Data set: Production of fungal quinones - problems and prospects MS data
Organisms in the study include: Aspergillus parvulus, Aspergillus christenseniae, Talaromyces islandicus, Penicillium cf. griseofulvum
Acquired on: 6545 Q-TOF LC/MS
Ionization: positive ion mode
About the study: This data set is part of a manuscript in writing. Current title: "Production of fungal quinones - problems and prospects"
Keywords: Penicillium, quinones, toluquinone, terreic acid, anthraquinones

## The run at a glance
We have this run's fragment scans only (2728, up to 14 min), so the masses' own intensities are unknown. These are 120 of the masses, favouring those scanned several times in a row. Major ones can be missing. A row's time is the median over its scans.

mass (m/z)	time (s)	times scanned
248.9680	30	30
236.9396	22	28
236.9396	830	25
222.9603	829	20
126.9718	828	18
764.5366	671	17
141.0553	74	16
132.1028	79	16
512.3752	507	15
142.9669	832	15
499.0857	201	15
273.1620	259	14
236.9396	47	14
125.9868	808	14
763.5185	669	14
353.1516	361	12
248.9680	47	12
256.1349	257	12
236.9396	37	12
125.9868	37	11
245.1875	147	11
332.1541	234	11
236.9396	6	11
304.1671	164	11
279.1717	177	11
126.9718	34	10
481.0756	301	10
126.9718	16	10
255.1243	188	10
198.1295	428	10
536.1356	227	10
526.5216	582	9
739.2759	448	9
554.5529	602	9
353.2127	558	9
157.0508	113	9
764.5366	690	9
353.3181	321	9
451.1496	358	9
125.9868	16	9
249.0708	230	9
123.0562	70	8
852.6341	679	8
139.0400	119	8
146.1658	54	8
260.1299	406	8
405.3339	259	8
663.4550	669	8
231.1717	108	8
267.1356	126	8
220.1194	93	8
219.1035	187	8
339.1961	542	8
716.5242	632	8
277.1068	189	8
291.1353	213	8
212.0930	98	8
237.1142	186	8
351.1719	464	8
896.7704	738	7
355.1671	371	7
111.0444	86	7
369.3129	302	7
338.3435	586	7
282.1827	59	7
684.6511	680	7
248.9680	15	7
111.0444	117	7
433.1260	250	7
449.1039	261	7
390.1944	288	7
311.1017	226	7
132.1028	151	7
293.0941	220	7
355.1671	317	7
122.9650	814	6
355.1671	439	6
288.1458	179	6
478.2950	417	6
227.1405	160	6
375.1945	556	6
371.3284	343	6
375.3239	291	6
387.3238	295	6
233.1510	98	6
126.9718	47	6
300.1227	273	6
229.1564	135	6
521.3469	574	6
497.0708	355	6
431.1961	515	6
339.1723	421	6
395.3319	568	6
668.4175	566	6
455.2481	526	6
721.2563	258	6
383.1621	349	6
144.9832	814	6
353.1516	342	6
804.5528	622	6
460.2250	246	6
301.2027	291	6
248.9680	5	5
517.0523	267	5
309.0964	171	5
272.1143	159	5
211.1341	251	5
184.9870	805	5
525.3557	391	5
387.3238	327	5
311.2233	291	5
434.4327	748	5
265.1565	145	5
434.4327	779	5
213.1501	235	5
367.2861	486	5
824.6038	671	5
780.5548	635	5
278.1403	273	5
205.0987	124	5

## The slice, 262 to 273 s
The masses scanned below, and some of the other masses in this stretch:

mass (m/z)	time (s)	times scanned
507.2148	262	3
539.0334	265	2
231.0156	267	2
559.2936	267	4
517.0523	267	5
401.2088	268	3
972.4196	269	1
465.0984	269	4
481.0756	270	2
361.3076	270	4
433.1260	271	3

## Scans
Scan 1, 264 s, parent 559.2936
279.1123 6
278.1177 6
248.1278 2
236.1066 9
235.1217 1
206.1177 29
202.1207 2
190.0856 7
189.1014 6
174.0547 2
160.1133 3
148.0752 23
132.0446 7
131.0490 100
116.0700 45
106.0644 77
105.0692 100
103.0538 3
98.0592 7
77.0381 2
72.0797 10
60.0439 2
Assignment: Tentative composition C32H39N4O5+.
Peaks:
72.0797 C4H10N+
98.0592 C5H8NO+
105.0692 C8H9+
106.0644 C7H8N+
116.0700 C5H10NO2+
131.0490 C9H7O+
132.0446 C8H6NO+
148.0752 C9H10NO+
189.1014 C11H13N2O+
190.0856 C11H12NO2+
206.1177 C12H16NO2+
236.1066 C16H14NO+
278.1177 C18H16NO2+
279.1123 C17H15N2O2+

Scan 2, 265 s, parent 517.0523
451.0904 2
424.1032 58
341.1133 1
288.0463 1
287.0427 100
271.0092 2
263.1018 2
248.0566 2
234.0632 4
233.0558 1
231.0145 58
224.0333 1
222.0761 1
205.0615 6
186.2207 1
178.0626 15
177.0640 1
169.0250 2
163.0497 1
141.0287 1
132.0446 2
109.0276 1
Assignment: Ion C20H22ClN2O8S2+, likely [M+H]+ of C20H21ClN2O8S2; structure open. A better scan would help confirm this.
Peaks:
178.0626 C7H13ClNO2+
205.0615 C9H14ClO3+
231.0145 C9H11O3S2+
424.1032 C19H22NO8S+ (loss of CClNS)
Candidates for C20H21ClN2O8S2 [M+H]+, with the chance of each:
29% COc1ccc(C2SSC34CC5(O)C(Cl)C=CC(O)C5ON3C(=O)C2NC4=O)c(O)c1OC
5% COc1cc(C2SSC34CC5(O)C(Cl)C=CC(O)C5ON3C(=O)C2NC4=O)cc(O)c1OC
4% COc1cc(OC)c(O)c(C2SSC34CC5(O)C(Cl)C=CC(O)C5ON3C(=O)C2NC4=O)c1
62% not listed

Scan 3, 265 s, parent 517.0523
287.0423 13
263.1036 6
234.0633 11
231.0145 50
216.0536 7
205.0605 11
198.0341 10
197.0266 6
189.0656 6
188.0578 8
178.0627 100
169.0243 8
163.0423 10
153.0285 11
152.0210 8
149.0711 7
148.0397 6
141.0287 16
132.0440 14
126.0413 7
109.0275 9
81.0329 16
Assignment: Ion C20H22ClN2O8S2+, likely [M+H]+ of C20H21ClN2O8S2; structure open.
Peaks:
81.0329 C5H5O+
109.0275 C6H5O2+
132.0440 C8H6NO+
141.0287 C5H5N2O3+
148.0397 C8H6NO2+
149.0711 C8H9N2O+
153.0285 C6H5N2O3+
163.0423 C6H11O3S+
169.0243 C6H5N2O4+
178.0627 C7H13ClNO2+
189.0656 C10H9N2O2+
197.0266 C9H9O3S+
205.0605 C10H9N2O3+
216.0536 C5H14NO6S+
231.0145 C9H11O3S2+
Candidates for C20H21ClN2O8S2 [M+H]+, with the chance of each:
41% COc1ccc(C2SSC34CC5(O)C(Cl)C=CC(O)C5ON3C(=O)C2NC4=O)c(O)c1OC
7% COc1cc(C2SSC34CC5(O)C(Cl)C=CC(O)C5ON3C(=O)C2NC4=O)cc(O)c1OC
6% COc1cc(OC)c(O)c(C2SSC34CC5(O)C(Cl)C=CC(O)C5ON3C(=O)C2NC4=O)c1
46% not listed

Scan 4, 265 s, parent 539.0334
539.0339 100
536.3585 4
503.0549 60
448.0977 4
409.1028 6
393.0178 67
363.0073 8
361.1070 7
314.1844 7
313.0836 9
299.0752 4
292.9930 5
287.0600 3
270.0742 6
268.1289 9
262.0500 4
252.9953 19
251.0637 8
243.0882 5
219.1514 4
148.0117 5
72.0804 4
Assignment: Appears at about the same time as scan 2, and the two masses fit one molecule, C20H21ClN2O8S2, as [M+H]+ there and [M+Na]+ here. So this ion is probably C20H21ClN2NaO8S2+.
Peaks:
72.0804 C4H10N+
268.1289 C15H19NNaO2+
503.0549 C20H20N2NaO8S2+ (loss of HCl)
539.0339 precursor

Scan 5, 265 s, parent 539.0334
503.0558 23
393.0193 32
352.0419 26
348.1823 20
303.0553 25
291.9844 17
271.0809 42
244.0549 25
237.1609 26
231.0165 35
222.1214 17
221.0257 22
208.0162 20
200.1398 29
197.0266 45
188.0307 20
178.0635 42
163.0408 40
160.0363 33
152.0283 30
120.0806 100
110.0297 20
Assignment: Appears at about the same time as scan 2, and the two masses fit one molecule, C20H21ClN2O8S2, as [M+H]+ there and [M+Na]+ here. The ion is then C20H21ClN2NaO8S2+.
Peaks:
120.0806 C8H10N+
152.0283 C5H11ClNS+
160.0363 C7H7NNaO2+
197.0266 C9H9O3S+
244.0549 C11H15ClNOS+
503.0558 C20H20N2NaO8S2+ (loss of HCl)

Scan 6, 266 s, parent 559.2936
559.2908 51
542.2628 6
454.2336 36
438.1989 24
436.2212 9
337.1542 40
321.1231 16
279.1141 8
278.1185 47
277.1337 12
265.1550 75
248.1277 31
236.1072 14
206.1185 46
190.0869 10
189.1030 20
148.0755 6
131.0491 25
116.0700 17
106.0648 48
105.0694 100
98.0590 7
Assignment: Ion C32H39N4O5+, likely [M+H]+ of C32H38N4O5; structure open.
Peaks:
98.0590 C5H8NO+
105.0694 C8H9+
106.0648 C7H8N+
116.0700 C5H10NO2+
131.0491 C9H7O+
148.0755 C9H10NO+
236.1072 C16H14NO+
248.1277 C14H18NO3+
265.1550 C14H21N2O3+
277.1337 C18H17N2O+
321.1231 C19H17N2O3+
337.1542 C20H21N2O3+
436.2212 C25H30N3O4+ (loss of C7H9NO)
438.1989 C24H28N3O5+ (loss of C8H11N)
454.2336 C25H32N3O5+ (loss of C7H7N)
542.2628 C32H36N3O5+ (loss of NH3)
559.2908 precursor
Candidates for C32H38N4O5 [M+H]+, with the chance of each:
20% CC(C)C(NC(=O)CC(NC(=O)CC(NC(=O)CC(N)c1ccccc1)c1ccccc1)c1ccccc1)C(=O)O (in silico)
80% not listed

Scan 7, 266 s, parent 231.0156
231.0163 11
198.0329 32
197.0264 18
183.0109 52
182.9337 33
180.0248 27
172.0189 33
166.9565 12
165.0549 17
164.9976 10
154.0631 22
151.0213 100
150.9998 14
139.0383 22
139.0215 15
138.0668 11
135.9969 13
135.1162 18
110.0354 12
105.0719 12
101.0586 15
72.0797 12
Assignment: Neutral losses: H2S to 197.0264, CH4S to 183.0109.

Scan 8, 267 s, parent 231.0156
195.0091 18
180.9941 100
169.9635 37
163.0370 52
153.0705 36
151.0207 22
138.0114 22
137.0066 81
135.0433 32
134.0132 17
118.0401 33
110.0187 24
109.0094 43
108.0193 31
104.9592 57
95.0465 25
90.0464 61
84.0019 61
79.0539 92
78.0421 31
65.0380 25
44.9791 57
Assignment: Tentative composition C9H11O3S2+.
Peaks:
44.9791 CHS+ (loss of C8H10O3S)
65.0380 C5H5+ (loss of C4H6O3S2)
79.0539 C6H7+ (loss of C3H4O3S2)
90.0464 C7H6+•
109.0094 C6H5S+ (loss of C3H6O3S)
110.0187 C6H6S+•
118.0401 C8H6O+•
135.0433 C8H7O2+ (loss of CH4OS2)
151.0207 C8H7OS+ (loss of CH4O2S)
180.9941 C8H5O3S+
Candidates for C9H10O3S2 [M+H]+, with the chance of each:
14% 2-methylsulfanyl-3-methylsulfonylbenzaldehyde, CSc1c(C=O)cccc1S(C)(=O)=O
4% 3-methylsulfanyl-4-methylsulfonylbenzaldehyde, CSc1cc(C=O)ccc1S(C)(=O)=O
82% not listed

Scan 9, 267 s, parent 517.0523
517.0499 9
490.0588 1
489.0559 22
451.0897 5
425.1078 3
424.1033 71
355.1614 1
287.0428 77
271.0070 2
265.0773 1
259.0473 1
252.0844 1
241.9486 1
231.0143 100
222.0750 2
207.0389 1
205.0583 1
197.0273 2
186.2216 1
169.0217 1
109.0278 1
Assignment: Ion C20H22ClN2O8S2+, likely [M+H]+ of C20H21ClN2O8S2; structure open. A better scan would help confirm this.
Peaks:
231.0143 C9H11O3S2+
424.1033 C19H22NO8S+ (loss of CClNS)
451.0897 C20H20ClN2O8+ (loss of H2S2)
489.0559 C19H22ClN2O7S2+ (loss of CO)
517.0499 precursor
Candidates for C20H21ClN2O8S2 [M+H]+, with the chance of each:
29% COc1ccc(C2SSC34CC5(O)C(Cl)C=CC(O)C5ON3C(=O)C2NC4=O)c(O)c1OC
5% COc1cc(C2SSC34CC5(O)C(Cl)C=CC(O)C5ON3C(=O)C2NC4=O)cc(O)c1OC
4% COc1cc(OC)c(O)c(C2SSC34CC5(O)C(Cl)C=CC(O)C5ON3C(=O)C2NC4=O)c1
62% not listed

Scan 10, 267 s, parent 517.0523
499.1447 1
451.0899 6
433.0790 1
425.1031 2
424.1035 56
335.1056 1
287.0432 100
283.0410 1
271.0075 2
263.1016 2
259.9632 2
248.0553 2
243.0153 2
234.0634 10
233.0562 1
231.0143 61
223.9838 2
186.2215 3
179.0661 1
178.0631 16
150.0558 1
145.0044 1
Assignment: Ion C20H22ClN2O8S2+, likely [M+H]+ of C20H21ClN2O8S2; structure open. A better scan would help confirm this.
Peaks:
178.0631 C7H13ClNO2+
231.0143 C9H11O3S2+
424.1035 C19H22NO8S+ (loss of CClNS)
451.0899 C20H20ClN2O8+ (loss of H2S2)
Candidates for C20H21ClN2O8S2 [M+H]+, with the chance of each:
29% COc1ccc(C2SSC34CC5(O)C(Cl)C=CC(O)C5ON3C(=O)C2NC4=O)c(O)c1OC
5% COc1cc(C2SSC34CC5(O)C(Cl)C=CC(O)C5ON3C(=O)C2NC4=O)cc(O)c1OC
4% COc1cc(OC)c(O)c(C2SSC34CC5(O)C(Cl)C=CC(O)C5ON3C(=O)C2NC4=O)c1
62% not listed

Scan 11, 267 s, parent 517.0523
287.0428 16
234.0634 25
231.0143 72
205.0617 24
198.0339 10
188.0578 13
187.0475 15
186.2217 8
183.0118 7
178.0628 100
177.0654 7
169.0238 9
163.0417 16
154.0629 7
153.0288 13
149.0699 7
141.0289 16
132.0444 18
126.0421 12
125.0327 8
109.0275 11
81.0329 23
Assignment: Ion C20H22ClN2O8S2+, likely [M+H]+ of C20H21ClN2O8S2; structure open.
Peaks:
81.0329 C5H5O+
109.0275 C6H5O2+
126.0421 C5H6N2O2+•
132.0444 C8H6NO+
141.0289 C5H5N2O3+
149.0699 C8H9N2O+
153.0288 C6H5N2O3+
154.0629 C5H13ClNO2+
163.0417 C6H11O3S+
169.0238 C6H5N2O4+
177.0654 C9H9N2O2+
178.0628 C7H13ClNO2+
187.0475 C4H12ClN2O4+
188.0578 C10H8N2O2+•
205.0617 C9H14ClO3+
231.0143 C9H11O3S2+
Candidates for C20H21ClN2O8S2 [M+H]+, with the chance of each:
41% COc1ccc(C2SSC34CC5(O)C(Cl)C=CC(O)C5ON3C(=O)C2NC4=O)c(O)c1OC
7% COc1cc(C2SSC34CC5(O)C(Cl)C=CC(O)C5ON3C(=O)C2NC4=O)cc(O)c1OC
6% COc1cc(OC)c(O)c(C2SSC34CC5(O)C(Cl)C=CC(O)C5ON3C(=O)C2NC4=O)c1
46% not listed

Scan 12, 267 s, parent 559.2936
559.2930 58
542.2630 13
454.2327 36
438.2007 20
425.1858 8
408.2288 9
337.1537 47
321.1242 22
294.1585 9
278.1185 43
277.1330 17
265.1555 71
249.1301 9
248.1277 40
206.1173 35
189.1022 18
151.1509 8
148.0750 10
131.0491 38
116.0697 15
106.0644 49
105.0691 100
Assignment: Ion C32H39N4O5+, likely [M+H]+ of C32H38N4O5; structure open.
Peaks:
105.0691 C8H9+
106.0644 C7H8N+
116.0697 C5H10NO2+
131.0491 C9H7O+
148.0750 C9H10NO+
189.1022 C11H13N2O+
206.1173 C12H16NO2+
248.1277 C14H18NO3+
265.1555 C14H21N2O3+
277.1330 C18H17N2O+
294.1585 C18H20N3O+
321.1242 C19H17N2O3+
337.1537 C20H21N2O3+
425.1858 C27H25N2O3+ (loss of C5H14N2O2)
438.2007 C24H28N3O5+ (loss of C8H11N)
454.2327 C25H32N3O5+ (loss of C7H7N)
542.2630 C32H36N3O5+ (loss of NH3)
559.2930 precursor
Candidates for C32H38N4O5 [M+H]+, with the chance of each:
20% CC(C)C(NC(=O)CC(NC(=O)CC(NC(=O)CC(N)c1ccccc1)c1ccccc1)c1ccccc1)C(=O)O (in silico)
80% not listed

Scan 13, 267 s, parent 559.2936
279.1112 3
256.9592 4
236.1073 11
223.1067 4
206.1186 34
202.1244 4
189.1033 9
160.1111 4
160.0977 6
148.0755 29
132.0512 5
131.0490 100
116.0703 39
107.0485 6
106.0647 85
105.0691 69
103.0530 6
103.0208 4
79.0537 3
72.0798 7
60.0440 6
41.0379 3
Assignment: Tentative composition C32H39N4O5+.
Peaks:
60.0440 C2H6NO+
72.0798 C4H10N+
103.0530 C8H7+
105.0691 C8H9+
106.0647 C7H8N+
107.0485 C7H7O+
116.0703 C5H10NO2+
131.0490 C9H7O+
148.0755 C9H10NO+
160.1111 C11H14N+
236.1073 C16H14NO+

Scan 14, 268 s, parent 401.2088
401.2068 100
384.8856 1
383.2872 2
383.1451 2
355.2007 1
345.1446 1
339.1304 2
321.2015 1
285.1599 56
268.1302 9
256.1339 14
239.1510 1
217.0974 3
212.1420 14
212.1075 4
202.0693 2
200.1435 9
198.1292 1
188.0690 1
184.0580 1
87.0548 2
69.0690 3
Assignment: Tentative composition C22H29N2O5+.
Peaks:
69.0690 C5H9+
200.1435 C14H18N+
202.0693 C8H12NO5+ (loss of C14H17N)
212.1075 C14H14NO+ (loss of C8H15NO4)
212.1420 C15H18N+ (loss of C7H11NO5)
217.0974 C12H13N2O2+ (loss of C10H16O3)
256.1339 C16H18NO2+ (loss of C6H11NO3)
268.1302 C14H20O5+•
285.1599 C17H21N2O2+ (loss of C5H8O3)
401.2068 precursor

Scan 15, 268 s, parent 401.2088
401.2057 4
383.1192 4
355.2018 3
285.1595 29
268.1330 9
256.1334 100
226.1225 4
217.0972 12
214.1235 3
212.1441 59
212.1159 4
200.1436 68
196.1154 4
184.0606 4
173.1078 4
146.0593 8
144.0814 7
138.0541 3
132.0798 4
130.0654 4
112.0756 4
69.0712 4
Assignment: Tentative composition C22H29N2O5+.
Peaks:
144.0814 C10H10N+
146.0593 C9H8NO+
173.1078 C11H13N2+
184.0606 C8H10NO4+
200.1436 C14H18N+
217.0972 C12H13N2O2+ (loss of C10H16O3)
256.1334 C16H18NO2+ (loss of C6H11NO3)
268.1330 C17H18NO2+ (loss of C5H11NO3)
285.1595 C17H21N2O2+ (loss of C5H8O3)
401.2057 precursor

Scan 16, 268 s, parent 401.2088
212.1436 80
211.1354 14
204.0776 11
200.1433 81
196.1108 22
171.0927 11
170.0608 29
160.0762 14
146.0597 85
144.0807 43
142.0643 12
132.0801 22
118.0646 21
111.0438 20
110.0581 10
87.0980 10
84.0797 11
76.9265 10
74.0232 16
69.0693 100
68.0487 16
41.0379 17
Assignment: Fragments with one fitting formula: 144.0807 C10H10N+, 142.0643 C10H8N+, 132.0801 C9H10N+, 118.0646 C8H8N+, 111.0438 C6H7O2+, 84.0797 C5H10N+, 74.0232 C2H4NO2+, 69.0693 C5H9+, 68.0487 C4H6N+, 41.0379 C3H5+.

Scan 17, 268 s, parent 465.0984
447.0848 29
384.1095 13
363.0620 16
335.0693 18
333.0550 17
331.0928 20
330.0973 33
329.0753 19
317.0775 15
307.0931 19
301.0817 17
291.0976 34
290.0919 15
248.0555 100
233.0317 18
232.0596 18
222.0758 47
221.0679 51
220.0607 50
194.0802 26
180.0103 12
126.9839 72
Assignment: Ion C20H21N2O9S+, likely [M+H]+ of C20H20N2O9S; structure open.
Peaks:
126.9839 C5H3O2S+
180.0103 C8H6NO2S+
194.0802 C10H12NO3+
220.0607 C11H10NO4+
221.0679 C11H11NO4+•
222.0758 C11H12NO4+
232.0596 C12H10NO4+
233.0317 C5H13O8S+
248.0555 C12H10NO5+
291.0976 C14H15N2O5+ (loss of C6H6O4S)
301.0817 C15H13N2O5+ (loss of C5H8O4S)
307.0931 C14H15N2O6+ (loss of C6H6O3S)
317.0775 C15H13N2O6+ (loss of C5H8O3S)
329.0753 C16H13N2O6+ (loss of C4H8O3S)
330.0973 C17H16NO6+ (loss of C3H5NO3S)
331.0928 C16H15N2O6+ (loss of C4H6O3S)
333.0550 C15H13N2O5S+ (loss of C5H8O4)
335.0693 C15H15N2O5S+ (loss of C5H6O4)
447.0848 C20H19N2O8S+ (loss of H2O)

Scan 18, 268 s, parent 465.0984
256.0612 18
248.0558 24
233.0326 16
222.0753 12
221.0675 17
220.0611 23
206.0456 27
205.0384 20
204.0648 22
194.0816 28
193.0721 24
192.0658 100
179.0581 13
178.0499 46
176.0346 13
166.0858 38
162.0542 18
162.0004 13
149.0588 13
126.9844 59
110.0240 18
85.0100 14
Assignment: Ion C20H21N2O9S+, likely [M+H]+ of C20H20N2O9S; structure open. A better scan would help confirm this.
Peaks:
85.0100 C4H5S+
110.0240 C5H4NO2+
126.9844 C5H3O2S+
149.0588 C9H9O2+
162.0542 C9H8NO2+
166.0858 C9H12NO2+
176.0346 C9H6NO3+
178.0499 C9H8NO3+
179.0581 C9H9NO3+•
192.0658 C10H10NO3+
194.0816 C10H12NO3+
204.0648 C11H10NO3+
220.0611 C11H10NO4+
221.0675 C11H11NO4+•
222.0753 C11H12NO4+
248.0558 C12H10NO5+
256.0612 C14H10NO4+

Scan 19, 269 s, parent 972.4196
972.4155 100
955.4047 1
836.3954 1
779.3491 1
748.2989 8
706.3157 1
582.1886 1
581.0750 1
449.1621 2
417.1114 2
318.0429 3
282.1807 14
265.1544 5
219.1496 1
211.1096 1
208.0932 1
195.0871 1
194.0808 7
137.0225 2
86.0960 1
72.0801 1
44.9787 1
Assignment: Fragments with one fitting formula: 86.0960 C5H12N+, 72.0801 C4H10N+.

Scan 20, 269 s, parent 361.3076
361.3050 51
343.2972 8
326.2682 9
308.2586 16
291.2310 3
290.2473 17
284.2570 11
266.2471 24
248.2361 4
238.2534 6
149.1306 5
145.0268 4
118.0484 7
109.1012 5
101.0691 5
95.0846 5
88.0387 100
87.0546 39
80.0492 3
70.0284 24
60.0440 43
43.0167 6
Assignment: Ion C19H41N2O4+, likely [M+H]+ of C19H40N2O4; structure open. A better scan would help confirm this.
Peaks:
60.0440 C2H6NO+
70.0284 C3H4NO+
87.0546 C3H7N2O+
88.0387 C3H6NO2+
95.0846 C7H11+
109.1012 C8H13+
238.2534 C16H32N+ (loss of C3H9NO4)
266.2471 C17H32NO+
284.2570 C17H34NO2+ (loss of C2H7NO2)
290.2473 C19H32NO+
308.2586 C19H34NO2+ (loss of 2 H2O + NH3)
326.2682 C19H36NO3+ (loss of H2O + NH3)
361.3050 precursor

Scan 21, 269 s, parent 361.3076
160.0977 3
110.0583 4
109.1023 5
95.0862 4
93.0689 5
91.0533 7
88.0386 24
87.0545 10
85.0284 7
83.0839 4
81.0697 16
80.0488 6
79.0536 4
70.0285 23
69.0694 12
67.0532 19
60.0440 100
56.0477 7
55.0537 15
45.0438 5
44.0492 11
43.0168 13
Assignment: Ion C19H41N2O4+, likely [M+H]+ of C19H40N2O4; structure open.
Peaks:
43.0168 C2H3O+
44.0492 C2H6N+
55.0537 C4H7+
60.0440 C2H6NO+
67.0532 C5H7+
69.0694 C5H9+
70.0285 C3H4NO+
80.0488 C5H6N+
81.0697 C6H9+
85.0284 C4H5O2+
87.0545 C3H7N2O+
88.0386 C3H6NO2+
91.0533 C7H7+
93.0689 C7H9+

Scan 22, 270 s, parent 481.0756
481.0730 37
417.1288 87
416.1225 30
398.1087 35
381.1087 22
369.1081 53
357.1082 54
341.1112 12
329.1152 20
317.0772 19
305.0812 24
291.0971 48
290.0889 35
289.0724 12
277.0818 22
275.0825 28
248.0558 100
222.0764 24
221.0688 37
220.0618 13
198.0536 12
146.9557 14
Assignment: Ion C20H21N2O8S2+, likely [M+H]+ of C20H20N2O8S2; structure open.
Peaks:
146.9557 C4H3O2S2+
198.0536 C12H8NO2+
220.0618 C14H8N2O+•
221.0688 C11H11NO4+•
222.0764 C11H12NO4+
305.0812 C19H13O4+
369.1081 C19H17N2O6+ (loss of CH4O2S2)
398.1087 C20H18N2O7+•
416.1225 C20H20N2O8+•
417.1288 C20H21N2O8+ (loss of S2)
481.0730 precursor
Candidates for C20H20N2O8S2 [M+H]+, with the chance of each:
6% Gliovirin, COc1ccc(C2SSC34CC56OC5C=CC(O)C6ON3C(=O)C2NC4=O)c(O)c1OC
6% Dithioaspergillazine A, COc1ccc2cc(NC(=O)C34CC5(O)C(C=CC(O)C5ON3)SS4)c(=O)oc2c1OC
88% not listed

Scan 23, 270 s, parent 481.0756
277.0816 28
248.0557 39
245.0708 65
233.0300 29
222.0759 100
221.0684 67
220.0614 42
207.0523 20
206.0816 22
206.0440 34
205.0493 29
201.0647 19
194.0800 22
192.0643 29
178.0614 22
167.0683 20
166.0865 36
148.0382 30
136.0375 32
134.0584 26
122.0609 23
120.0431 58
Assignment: Tentative composition C20H21N2O8S2+.
Peaks:
120.0431 C7H6NO+
148.0382 C8H6NO2+
166.0865 C9H12NO2+
178.0614 C10H10O3+•
192.0643 C10H10NO3+
194.0800 C10H12NO3+
201.0647 C11H9N2O2+
205.0493 C11H9O4+
206.0440 C10H8NO4+
206.0816 C11H12NO3+
207.0523 C10H9NO4+•
220.0614 C14H8N2O+•
221.0684 C11H11NO4+•
222.0759 C11H12NO4+
233.0300 C9H13O3S2+
245.0708 C16H9N2O+
Candidates for C20H20N2O8S2 [M+H]+, with the chance of each:
22% Dithioaspergillazine A, COc1ccc2cc(NC(=O)C34CC5(O)C(C=CC(O)C5ON3)SS4)c(=O)oc2c1OC
11% COc1ccc2cc(NC(=O)C3NOC4C(O)C=CC5SSC3C54O)c(=O)oc2c1OC
67% not listed

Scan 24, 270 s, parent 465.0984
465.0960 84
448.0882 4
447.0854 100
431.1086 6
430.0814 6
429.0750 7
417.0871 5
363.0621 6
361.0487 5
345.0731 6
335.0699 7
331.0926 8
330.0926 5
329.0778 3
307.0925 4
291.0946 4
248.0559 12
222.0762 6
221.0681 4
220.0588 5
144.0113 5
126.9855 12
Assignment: Ion C20H21N2O9S+, likely [M+H]+ of C20H20N2O9S; structure open. A better scan would help confirm this.
Peaks:
126.9855 C5H3O2S+
144.0113 C5H6NO2S+
220.0588 C11H10NO4+
222.0762 C11H12NO4+
248.0559 C12H10NO5+
331.0926 C16H15N2O6+ (loss of C4H6O3S)
335.0699 C15H15N2O5S+ (loss of C5H6O4)
345.0731 C13H17N2O7S+ (loss of C7H4O2)
361.0487 C16H13N2O6S+ (loss of C4H8O3)
429.0750 C20H17N2O7S+ (loss of 2 H2O)
431.1086 C20H19N2O9+ (loss of H2S)
447.0854 C20H19N2O8S+ (loss of H2O)
465.0960 precursor

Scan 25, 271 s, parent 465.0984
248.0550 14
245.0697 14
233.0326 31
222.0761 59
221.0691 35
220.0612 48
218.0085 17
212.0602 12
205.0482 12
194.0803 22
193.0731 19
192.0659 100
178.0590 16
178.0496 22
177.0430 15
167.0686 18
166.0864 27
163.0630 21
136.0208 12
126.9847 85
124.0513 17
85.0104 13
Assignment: Ion C20H21N2O9S+, likely [M+H]+ of C20H20N2O9S; structure open. A better scan would help confirm this.
Peaks:
85.0104 C4H5S+
124.0513 C7H8O2+•
126.9847 C5H3O2S+
136.0208 C7H6NS+
163.0630 C9H9NO2+•
166.0864 C9H12NO2+
178.0496 C9H8NO3+
192.0659 C10H10NO3+
193.0731 C10H11NO3+•
194.0803 C10H12NO3+
205.0482 C11H9O4+
212.0602 C9H12N2O2S+•
221.0691 C14H9N2O+
222.0761 C11H12NO4+
248.0550 C12H10NO5+

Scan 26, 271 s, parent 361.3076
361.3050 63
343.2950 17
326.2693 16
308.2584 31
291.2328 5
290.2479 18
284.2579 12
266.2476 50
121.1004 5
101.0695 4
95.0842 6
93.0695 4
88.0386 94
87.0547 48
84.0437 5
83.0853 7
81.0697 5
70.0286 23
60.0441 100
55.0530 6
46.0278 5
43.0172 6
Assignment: Ion C19H41N2O4+, likely [M+H]+ of C19H40N2O4; structure open. A better scan would help confirm this.
Peaks:
43.0172 C2H3O+
46.0278 CH4NO+
60.0441 C2H6NO+
70.0286 C3H4NO+
81.0697 C6H9+
83.0853 C6H11+
84.0437 C4H6NO+
87.0547 C3H7N2O+
88.0386 C3H6NO2+
121.1004 C9H13+
266.2476 C17H32NO+
284.2579 C17H34NO2+ (loss of C2H7NO2)
290.2479 C19H32NO+
308.2584 C19H34NO2+ (loss of 2 H2O + NH3)
326.2693 C19H36NO3+ (loss of H2O + NH3)
343.2950 C19H39N2O3+ (loss of H2O)
361.3050 precursor

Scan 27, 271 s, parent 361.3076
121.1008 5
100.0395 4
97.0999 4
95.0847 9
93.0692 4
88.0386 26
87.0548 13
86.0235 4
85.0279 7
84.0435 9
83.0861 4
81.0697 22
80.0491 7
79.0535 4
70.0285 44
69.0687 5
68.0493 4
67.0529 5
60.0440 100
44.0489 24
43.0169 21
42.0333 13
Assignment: Ion C19H41N2O4+, likely [M+H]+ of C19H40N2O4; structure open.
Peaks:
42.0333 C2H4N+
43.0169 C2H3O+
44.0489 C2H6N+
60.0440 C2H6NO+
69.0687 C5H9+
70.0285 C3H4NO+
80.0491 C5H6N+
81.0697 C6H9+
83.0861 C6H11+
84.0435 C4H6NO+
85.0279 C4H5O2+
86.0235 C3H4NO2+
87.0548 C3H7N2O+
88.0386 C3H6NO2+
95.0847 C7H11+
100.0395 C4H6NO2+
121.1008 C9H13+

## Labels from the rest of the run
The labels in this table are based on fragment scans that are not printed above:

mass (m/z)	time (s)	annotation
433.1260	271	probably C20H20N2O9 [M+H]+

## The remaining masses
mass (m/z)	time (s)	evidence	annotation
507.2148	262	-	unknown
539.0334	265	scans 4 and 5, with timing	probably [M+Na]+ of the molecule that gives 517.0523 (C20H21ClN2O8S2)
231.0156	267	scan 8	tentatively C9H11O3S2+
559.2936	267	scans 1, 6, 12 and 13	probably C32H38N4O5 [M+H]+
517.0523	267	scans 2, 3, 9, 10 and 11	probably C20H21ClN2O8S2 [M+H]+
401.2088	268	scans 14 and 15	tentatively C22H29N2O5+
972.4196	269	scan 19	unknown
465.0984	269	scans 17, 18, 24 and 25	probably C20H20N2O9S [M+H]+
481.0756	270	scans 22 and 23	probably C20H20N2O8S2 [M+H]+
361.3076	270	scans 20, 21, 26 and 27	probably C19H40N2O4 [M+H]+

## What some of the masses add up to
- At 267 s, 2 masses probably come from one molecule, C20H21ClN2O8S2: 517.0523 [M+H]+ and 539.0334 [M+Na]+.